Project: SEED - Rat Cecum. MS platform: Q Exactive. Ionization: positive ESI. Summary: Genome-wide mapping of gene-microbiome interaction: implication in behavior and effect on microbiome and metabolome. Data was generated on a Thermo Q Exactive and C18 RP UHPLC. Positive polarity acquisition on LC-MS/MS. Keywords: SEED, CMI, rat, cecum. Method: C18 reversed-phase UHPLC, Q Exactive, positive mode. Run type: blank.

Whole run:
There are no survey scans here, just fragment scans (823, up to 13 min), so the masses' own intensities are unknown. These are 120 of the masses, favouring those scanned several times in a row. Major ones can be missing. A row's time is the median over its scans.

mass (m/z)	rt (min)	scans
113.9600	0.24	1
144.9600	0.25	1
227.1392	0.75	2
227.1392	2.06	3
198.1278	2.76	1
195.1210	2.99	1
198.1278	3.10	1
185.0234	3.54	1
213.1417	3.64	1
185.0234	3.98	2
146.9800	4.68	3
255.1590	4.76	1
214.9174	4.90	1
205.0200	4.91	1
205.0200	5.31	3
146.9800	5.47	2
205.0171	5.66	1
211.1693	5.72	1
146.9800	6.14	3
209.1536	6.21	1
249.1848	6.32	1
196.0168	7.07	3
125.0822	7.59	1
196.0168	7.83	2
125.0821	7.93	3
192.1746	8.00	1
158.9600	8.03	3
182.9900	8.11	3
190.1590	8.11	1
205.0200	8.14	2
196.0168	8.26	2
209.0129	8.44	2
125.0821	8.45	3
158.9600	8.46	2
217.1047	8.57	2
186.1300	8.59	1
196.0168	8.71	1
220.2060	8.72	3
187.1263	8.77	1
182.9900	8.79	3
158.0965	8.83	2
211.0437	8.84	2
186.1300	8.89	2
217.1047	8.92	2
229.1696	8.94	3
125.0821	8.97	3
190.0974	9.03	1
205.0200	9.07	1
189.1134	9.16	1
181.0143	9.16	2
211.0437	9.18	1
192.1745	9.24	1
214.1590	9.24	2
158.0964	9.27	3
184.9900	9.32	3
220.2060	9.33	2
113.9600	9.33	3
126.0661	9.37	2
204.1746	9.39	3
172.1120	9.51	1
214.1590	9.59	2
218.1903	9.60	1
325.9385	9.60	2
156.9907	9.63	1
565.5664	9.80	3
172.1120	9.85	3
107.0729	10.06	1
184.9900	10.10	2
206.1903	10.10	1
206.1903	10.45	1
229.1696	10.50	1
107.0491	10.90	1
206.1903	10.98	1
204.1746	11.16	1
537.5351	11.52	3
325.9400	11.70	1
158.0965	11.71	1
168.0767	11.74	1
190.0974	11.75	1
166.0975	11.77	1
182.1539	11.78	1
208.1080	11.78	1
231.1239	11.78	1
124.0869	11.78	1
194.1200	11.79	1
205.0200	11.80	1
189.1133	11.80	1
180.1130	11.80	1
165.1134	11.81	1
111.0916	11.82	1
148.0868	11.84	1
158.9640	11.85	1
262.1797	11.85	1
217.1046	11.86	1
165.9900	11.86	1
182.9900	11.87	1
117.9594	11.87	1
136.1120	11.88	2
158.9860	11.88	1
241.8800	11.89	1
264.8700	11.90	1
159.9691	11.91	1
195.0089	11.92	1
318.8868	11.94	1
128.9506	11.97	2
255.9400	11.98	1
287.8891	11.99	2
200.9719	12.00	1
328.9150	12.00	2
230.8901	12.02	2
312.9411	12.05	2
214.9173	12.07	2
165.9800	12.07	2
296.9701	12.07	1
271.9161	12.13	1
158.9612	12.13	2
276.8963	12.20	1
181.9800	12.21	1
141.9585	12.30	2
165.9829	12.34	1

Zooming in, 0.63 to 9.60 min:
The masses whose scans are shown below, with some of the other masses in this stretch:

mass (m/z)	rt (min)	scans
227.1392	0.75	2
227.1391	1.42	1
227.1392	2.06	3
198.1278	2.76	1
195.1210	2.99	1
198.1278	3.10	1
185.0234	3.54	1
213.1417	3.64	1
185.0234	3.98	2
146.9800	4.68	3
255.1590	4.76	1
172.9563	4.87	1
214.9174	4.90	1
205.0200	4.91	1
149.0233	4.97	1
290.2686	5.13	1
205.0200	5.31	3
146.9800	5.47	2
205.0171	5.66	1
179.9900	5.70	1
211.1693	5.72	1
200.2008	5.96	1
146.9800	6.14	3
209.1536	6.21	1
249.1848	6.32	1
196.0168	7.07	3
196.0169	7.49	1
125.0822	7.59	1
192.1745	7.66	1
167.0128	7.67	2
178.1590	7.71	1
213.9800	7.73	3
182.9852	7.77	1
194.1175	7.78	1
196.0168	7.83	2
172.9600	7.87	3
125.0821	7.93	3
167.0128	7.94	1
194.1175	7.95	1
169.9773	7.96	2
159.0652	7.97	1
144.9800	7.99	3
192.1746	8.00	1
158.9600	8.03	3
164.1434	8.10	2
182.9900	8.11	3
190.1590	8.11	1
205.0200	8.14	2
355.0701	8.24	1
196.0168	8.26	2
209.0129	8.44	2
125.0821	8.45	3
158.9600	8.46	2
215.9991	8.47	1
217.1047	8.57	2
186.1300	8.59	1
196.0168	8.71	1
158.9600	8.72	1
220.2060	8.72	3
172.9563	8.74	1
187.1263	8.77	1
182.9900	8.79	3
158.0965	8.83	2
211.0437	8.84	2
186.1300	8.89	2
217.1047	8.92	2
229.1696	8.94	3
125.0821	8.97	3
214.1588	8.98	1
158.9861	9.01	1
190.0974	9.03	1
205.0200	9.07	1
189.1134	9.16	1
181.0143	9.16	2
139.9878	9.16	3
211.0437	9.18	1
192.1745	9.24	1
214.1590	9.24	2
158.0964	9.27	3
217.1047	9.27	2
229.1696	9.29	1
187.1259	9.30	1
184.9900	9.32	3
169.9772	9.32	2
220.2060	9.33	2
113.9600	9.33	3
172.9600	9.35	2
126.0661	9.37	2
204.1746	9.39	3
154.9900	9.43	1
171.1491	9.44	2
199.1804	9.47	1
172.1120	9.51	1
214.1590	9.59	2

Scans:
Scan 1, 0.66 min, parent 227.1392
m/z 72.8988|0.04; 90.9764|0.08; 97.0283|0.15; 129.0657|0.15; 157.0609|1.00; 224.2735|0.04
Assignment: Likely formula C11H18N2O3 ([M+H]+, ion C11H19N2O3+). Confidence 0.99. Likely class: Azolidines.
Peak assignments: m/z 97.0283 C5H5O2+ | m/z 129.0657 C5H9N2O2+ (loss of C6H10O) | m/z 157.0609 C6H9N2O3+ (loss of C5H10)

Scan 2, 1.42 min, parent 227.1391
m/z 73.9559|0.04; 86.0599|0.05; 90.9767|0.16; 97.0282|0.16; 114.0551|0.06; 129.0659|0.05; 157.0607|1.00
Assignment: Likely formula C11H18N2O3 ([M+H]+, ion C11H19N2O3+). Confidence 1.00.
Peak assignments: m/z 86.0599 C4H8NO+ | m/z 97.0282 C5H5O2+ | m/z 114.0551 C5H8NO2+ | m/z 129.0659 C5H9N2O2+ (loss of C6H10O) | m/z 157.0607 C6H9N2O3+ (loss of C5H10)

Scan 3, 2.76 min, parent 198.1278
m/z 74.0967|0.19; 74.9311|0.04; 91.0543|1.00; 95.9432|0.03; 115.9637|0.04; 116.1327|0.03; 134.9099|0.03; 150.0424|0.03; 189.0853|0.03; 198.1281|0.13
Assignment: The ion is C14H16N+. Confidence 1.00. Likely class: Benzene and substituted derivatives.
Peak assignments: m/z 91.0543 C7H7+ | m/z 198.1281 precursor

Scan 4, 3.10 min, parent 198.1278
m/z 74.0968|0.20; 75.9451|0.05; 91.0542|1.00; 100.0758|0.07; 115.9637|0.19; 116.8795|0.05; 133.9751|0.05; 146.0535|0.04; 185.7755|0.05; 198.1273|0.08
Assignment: The ion is C14H16N+. Confidence 1.00.
Peak assignments: m/z 91.0542 C7H7+ | m/z 198.1273 precursor

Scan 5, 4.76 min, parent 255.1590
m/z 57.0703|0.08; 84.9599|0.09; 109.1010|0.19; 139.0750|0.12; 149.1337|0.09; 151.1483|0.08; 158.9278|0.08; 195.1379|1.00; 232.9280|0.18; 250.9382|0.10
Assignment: Likely formula C14H22O4 ([M+H]+, ion C14H23O4+). Confidence 0.90.
Peak assignments: m/z 57.0703 C4H9+ | m/z 109.1010 C8H13+ | m/z 139.0750 C8H11O2+ | m/z 151.1483 C11H19+ | m/z 195.1379 C12H19O2+ (loss of C2H4O2)

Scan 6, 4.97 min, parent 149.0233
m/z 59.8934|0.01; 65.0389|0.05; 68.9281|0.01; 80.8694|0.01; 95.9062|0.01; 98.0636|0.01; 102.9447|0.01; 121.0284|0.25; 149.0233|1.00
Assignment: The ion is C8H5O3+. Confidence 0.99.
Peak assignments: m/z 65.0389 C5H5+ (loss of C3O3) | m/z 121.0284 C7H5O2+ (loss of CO) | m/z 149.0233 precursor

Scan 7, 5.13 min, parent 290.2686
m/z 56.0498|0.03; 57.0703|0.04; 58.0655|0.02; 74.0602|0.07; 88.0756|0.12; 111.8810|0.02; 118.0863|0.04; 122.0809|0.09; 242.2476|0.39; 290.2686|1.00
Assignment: The ion is C16H36NO3+. Confidence 0.99.
Peak assignments: m/z 56.0498 C3H6N+ | m/z 57.0703 C4H9+ | m/z 58.0655 C3H8N+ | m/z 74.0602 C3H8NO+ | m/z 88.0756 C4H10NO+ | m/z 118.0863 C5H12NO2+ | m/z 122.0809 C4H12NO3+ | m/z 242.2476 C15H32NO+ (loss of CH4O2) | m/z 290.2686 precursor

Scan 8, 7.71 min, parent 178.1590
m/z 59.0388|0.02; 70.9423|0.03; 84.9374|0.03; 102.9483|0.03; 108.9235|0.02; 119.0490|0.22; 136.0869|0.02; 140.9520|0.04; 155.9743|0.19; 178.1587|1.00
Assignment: The ion is C12H20N+. A better scan would help confirm this.

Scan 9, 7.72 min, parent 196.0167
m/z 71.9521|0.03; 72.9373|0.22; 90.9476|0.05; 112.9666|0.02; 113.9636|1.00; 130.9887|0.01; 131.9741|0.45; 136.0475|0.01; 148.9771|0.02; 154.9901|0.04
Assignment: Reads as inorganic or metal-containing ion. Confidence 0.80.

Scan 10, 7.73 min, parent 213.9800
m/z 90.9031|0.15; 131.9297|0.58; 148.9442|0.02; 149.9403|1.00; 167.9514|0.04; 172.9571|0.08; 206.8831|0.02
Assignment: Reads as inorganic or metal-containing ion. Confidence 0.80.

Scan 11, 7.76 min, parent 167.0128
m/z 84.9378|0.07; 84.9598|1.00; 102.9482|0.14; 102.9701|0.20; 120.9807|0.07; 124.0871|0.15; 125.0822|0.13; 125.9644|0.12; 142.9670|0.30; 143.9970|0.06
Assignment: Reads as inorganic or metal-containing ion. Confidence 0.80.

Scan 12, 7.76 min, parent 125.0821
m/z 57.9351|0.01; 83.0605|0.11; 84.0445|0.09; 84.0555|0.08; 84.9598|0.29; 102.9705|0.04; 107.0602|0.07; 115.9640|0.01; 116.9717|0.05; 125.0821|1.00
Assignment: Likely formula C5H8N4 ([M+H]+, ion C5H9N4+).

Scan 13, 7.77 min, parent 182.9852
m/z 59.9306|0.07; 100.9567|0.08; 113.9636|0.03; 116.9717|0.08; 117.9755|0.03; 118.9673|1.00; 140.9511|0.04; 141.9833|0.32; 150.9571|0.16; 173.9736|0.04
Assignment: Reads as inorganic or metal-containing ion. Confidence 0.80.

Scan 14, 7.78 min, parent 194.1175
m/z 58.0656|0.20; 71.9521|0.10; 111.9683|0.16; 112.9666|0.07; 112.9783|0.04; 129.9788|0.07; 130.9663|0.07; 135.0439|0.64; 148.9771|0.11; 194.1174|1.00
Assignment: Likely formula C11H16NO2 ([M]+, ion C11H16NO2+). Confidence 0.75.
Structure candidates for C11H16NO2 [M]+, most likely first: (4-carboxyphenyl)methyl-trimethylazanium, C[N+](C)(C)Cc1ccc(C(=O)O)cc1 53% | other 47%
Peak assignments: m/z 58.0656 C3H8N+ | m/z 135.0439 C8H7O2+ (loss of C3H9N) | m/z 194.1174 precursor

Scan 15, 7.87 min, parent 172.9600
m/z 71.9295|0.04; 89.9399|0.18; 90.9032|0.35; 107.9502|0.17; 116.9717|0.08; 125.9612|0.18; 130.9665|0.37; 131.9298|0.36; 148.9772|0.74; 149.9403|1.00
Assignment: Reads as inorganic or metal-containing ion. Confidence 0.80.

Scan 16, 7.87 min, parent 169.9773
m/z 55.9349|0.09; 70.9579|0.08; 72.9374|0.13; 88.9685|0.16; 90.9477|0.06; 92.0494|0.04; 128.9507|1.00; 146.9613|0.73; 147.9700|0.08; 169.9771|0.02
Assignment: Reads as inorganic or metal-containing ion. Confidence 0.80.

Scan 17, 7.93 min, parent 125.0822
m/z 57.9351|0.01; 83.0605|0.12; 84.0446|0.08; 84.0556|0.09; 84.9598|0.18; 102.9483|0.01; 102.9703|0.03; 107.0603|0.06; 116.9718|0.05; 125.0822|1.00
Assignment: Unassigned.

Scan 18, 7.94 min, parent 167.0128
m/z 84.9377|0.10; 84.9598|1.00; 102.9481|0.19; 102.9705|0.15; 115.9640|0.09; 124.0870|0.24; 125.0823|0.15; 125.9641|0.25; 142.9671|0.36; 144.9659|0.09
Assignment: Reads as inorganic or metal-containing ion. Confidence 0.80.

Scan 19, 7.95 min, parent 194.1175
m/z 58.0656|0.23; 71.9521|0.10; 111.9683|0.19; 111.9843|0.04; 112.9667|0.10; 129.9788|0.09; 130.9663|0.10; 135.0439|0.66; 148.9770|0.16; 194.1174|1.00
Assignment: Likely formula C11H16NO2 ([M]+, ion C11H16NO2+). Confidence 0.75.
Structure candidates for C11H16NO2 [M]+, most likely first: (4-carboxyphenyl)methyl-trimethylazanium, C[N+](C)(C)Cc1ccc(C(=O)O)cc1 53% | other 47%
Peak assignments: m/z 58.0656 C3H8N+ | m/z 135.0439 C8H7O2+ (loss of C3H9N) | m/z 194.1174 precursor

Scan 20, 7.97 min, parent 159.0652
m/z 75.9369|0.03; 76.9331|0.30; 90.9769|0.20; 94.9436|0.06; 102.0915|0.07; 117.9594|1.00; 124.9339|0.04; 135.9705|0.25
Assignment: Reads as inorganic or metal-containing ion. Confidence 0.80.

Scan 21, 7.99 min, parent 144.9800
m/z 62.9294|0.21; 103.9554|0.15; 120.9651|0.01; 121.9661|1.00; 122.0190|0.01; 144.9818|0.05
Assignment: Reads as inorganic or metal-containing ion. A better scan would help confirm this. Confidence 0.78.

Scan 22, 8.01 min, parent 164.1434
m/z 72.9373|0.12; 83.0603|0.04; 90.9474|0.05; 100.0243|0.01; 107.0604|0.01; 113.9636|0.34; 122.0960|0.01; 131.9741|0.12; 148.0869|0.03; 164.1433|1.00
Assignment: Reads as inorganic or metal-containing ion. Confidence 0.80.

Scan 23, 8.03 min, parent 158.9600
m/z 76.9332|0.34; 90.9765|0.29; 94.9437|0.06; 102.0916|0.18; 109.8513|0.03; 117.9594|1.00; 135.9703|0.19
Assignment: Reads as inorganic or metal-containing ion. Confidence 0.80.

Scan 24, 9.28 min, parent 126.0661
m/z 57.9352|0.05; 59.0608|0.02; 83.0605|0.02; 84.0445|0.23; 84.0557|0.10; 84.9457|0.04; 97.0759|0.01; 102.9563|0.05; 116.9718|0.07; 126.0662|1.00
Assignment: Likely formula C5H7N3O ([M+H]+, ion C5H8N3O+). Confidence 0.98.
Structure candidates for C5H7N3O [M+H]+, most likely first: 2-amino-4-hydroxy-6-methylpyrimidine, Cc1cc(O)nc(N)n1 48% | other 52%
Peak assignments: m/z 59.0608 C2H7N2+ (loss of C3HNO) | m/z 83.0605 C4H7N2+ (loss of HNCO) | m/z 84.0445 C4H6NO+ (loss of CH2N2) | m/z 84.0557 C3H6N3+ (loss of C2H2O) | m/z 126.0662 precursor

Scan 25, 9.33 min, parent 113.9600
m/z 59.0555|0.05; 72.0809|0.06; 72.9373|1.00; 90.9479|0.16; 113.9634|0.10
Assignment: Reads as inorganic or metal-containing ion. Confidence 0.80.

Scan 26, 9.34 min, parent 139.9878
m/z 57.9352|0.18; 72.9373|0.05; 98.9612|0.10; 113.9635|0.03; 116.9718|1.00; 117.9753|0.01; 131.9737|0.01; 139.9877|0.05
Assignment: Reads as inorganic or metal-containing ion. Confidence 0.80.

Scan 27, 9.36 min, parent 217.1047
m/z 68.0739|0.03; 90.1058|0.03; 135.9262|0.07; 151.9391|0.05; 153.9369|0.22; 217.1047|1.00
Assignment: Reads as inorganic or metal-containing ion. A better scan would help confirm this. Confidence 0.78.

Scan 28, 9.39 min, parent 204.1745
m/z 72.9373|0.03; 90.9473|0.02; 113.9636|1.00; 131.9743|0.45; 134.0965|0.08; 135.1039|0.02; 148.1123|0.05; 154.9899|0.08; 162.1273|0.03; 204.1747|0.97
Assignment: Tentative composition C14H22N+. A better scan would help confirm this. Some main peaks are unassigned, so the spectrum may be mixed.

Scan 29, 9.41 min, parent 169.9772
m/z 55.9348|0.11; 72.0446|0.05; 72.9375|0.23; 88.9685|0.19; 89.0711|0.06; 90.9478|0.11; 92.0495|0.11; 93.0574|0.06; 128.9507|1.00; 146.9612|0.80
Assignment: Reads as inorganic or metal-containing ion. Confidence 0.80.

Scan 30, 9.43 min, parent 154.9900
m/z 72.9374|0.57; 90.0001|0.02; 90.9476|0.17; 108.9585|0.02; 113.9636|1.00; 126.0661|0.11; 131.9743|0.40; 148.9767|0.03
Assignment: Reads as inorganic or metal-containing ion. Confidence 0.80.

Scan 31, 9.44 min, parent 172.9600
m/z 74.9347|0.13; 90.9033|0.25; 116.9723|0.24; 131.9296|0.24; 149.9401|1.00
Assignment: Reads as inorganic or metal-containing ion. Confidence 0.80.

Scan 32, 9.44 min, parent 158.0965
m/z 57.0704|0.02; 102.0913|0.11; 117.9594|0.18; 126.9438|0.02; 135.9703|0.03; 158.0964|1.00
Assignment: Reads as inorganic or metal-containing ion. A better scan would help confirm this. Confidence 0.78.

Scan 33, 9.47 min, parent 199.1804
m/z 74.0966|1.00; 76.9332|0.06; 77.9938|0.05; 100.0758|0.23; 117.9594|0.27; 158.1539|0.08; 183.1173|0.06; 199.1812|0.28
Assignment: Likely formula C11H22N2O ([M+H]+, ion C11H23N2O+). Confidence 0.98.
Structure candidates for C11H22N2O [M+H]+, most likely first: 3-cyclohexyl-1,1-diethylurea, CCN(CC)C(=O)NC1CCCCC1 35% | other 65%
Peak assignments: m/z 74.0966 C4H12N+ | m/z 100.0758 C5H10NO+ (loss of C6H13N) | m/z 158.1539 C9H20NO+ (loss of C2H3N) | m/z 199.1812 precursor

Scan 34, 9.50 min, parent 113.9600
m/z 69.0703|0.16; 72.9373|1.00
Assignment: Reads as inorganic or metal-containing ion. Confidence 0.80.

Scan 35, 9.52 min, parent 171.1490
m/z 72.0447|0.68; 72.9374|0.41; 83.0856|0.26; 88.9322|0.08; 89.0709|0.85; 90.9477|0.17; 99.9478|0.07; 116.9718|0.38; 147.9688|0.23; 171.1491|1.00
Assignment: Tentatively 3-Cyclohexyl-1,1-dimethylurea, CN(C)C(=O)NC1CCCCC1 (C9H18N2O, [M+H]+). Confidence 0.58.
Structure candidates for C9H18N2O [M+H]+, most likely first: 3-Cyclohexyl-1,1-dimethylurea, CN(C)C(=O)NC1CCCCC1 58% | other 42%
Peak assignments: m/z 72.0447 C3H6NO+ (loss of C6H13N) | m/z 83.0856 C6H11+ (loss of C3H8N2O) | m/z 89.0709 C3H9N2O+ (loss of C6H10) | m/z 171.1491 precursor

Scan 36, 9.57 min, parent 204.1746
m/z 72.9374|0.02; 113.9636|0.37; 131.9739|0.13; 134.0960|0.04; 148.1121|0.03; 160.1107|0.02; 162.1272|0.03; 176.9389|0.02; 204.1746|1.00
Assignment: Tentative composition C14H22N+. A better scan would help confirm this.

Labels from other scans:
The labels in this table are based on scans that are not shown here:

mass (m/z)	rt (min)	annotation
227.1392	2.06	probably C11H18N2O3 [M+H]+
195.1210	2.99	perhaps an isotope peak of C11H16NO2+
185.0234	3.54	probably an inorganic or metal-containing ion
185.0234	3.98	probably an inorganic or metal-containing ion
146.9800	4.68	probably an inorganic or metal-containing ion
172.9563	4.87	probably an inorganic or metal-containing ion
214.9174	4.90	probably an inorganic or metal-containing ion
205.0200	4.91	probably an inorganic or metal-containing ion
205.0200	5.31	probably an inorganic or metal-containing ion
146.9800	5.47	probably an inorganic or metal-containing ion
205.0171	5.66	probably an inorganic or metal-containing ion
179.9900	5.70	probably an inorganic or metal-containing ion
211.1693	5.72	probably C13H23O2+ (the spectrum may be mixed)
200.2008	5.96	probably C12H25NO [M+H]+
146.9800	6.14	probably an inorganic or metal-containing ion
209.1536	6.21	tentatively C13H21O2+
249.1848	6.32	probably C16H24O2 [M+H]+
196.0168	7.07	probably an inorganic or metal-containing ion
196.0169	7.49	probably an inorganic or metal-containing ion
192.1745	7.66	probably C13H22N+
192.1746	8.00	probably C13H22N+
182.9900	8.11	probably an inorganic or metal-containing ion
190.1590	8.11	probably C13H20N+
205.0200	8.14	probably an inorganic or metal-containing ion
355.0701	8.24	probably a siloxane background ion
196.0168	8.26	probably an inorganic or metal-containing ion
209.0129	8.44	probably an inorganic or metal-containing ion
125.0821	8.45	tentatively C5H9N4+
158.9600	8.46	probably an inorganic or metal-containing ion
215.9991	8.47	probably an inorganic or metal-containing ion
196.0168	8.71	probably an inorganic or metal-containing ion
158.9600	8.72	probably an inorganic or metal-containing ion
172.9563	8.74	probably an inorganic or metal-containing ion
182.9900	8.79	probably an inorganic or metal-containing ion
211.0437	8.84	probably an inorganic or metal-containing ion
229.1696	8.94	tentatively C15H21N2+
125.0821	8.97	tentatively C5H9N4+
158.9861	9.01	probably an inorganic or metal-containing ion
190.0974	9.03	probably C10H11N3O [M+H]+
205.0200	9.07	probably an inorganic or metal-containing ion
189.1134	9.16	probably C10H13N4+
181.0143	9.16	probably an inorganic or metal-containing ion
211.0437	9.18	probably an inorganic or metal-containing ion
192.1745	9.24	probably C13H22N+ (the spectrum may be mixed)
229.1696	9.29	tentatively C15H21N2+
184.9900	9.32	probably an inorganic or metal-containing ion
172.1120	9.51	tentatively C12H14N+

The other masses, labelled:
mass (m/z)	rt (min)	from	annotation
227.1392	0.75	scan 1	probably C11H18N2O3 [M+H]+
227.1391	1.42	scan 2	probably C11H18N2O3 [M+H]+
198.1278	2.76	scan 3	C14H16N+
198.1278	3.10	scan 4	C14H16N+
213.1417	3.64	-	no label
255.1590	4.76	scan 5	probably C14H22O4 [M+H]+
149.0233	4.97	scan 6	C8H5O3+
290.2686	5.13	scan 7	C16H36NO3+
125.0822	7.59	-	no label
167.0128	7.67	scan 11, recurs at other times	probably an inorganic or metal-containing ion (perhaps background, or a peak's tail)
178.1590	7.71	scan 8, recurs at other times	probably C12H20N+ (perhaps background, or a peak's tail)
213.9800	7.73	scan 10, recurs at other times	probably an inorganic or metal-containing ion (perhaps background, or a peak's tail)
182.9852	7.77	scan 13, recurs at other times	probably an inorganic or metal-containing ion (perhaps background, or a peak's tail)
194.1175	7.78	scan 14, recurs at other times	probably C11H16NO2 [M]+ (perhaps background, or a peak's tail)
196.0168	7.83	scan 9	probably an inorganic or metal-containing ion
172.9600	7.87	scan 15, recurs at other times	probably an inorganic or metal-containing ion (perhaps background, or a peak's tail)
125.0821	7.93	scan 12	probably C5H8N4 [M+H]+
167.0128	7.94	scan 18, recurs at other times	probably an inorganic or metal-containing ion (perhaps background, or a peak's tail)
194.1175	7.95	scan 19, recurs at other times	probably C11H16NO2 [M]+ (perhaps background, or a peak's tail)
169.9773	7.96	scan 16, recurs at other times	probably an inorganic or metal-containing ion (perhaps background, or a peak's tail)
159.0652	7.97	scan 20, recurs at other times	probably an inorganic or metal-containing ion (perhaps background, or a peak's tail)
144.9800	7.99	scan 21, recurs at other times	probably an inorganic or metal-containing ion (perhaps background, or a peak's tail)
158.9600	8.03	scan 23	probably an inorganic or metal-containing ion
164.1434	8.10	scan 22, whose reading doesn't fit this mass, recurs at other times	no label (perhaps background, or a peak's tail)
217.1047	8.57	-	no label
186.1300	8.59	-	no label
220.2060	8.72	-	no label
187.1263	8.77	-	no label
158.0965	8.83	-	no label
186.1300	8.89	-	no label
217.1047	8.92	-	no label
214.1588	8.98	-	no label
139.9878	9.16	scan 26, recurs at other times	probably an inorganic or metal-containing ion (perhaps background, or a peak's tail)
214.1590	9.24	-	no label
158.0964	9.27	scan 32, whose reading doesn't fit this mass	no label
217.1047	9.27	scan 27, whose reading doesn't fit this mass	no label
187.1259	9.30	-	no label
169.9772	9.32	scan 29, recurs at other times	probably an inorganic or metal-containing ion (perhaps background, or a peak's tail)
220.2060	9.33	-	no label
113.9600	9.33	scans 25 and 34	probably an inorganic or metal-containing ion
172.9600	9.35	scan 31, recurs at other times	probably an inorganic or metal-containing ion (perhaps background, or a peak's tail)
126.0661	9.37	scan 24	probably C5H7N3O [M+H]+
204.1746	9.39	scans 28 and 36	tentatively C14H22N+ (the spectrum may be mixed)
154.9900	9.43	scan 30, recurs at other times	probably an inorganic or metal-containing ion (perhaps background, or a peak's tail)
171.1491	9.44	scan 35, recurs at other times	tentatively 3-Cyclohexyl-1,1-dimethylurea, C9H18N2O [M+H]+ (perhaps background, or a peak's tail)
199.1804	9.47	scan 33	probably C11H22N2O [M+H]+
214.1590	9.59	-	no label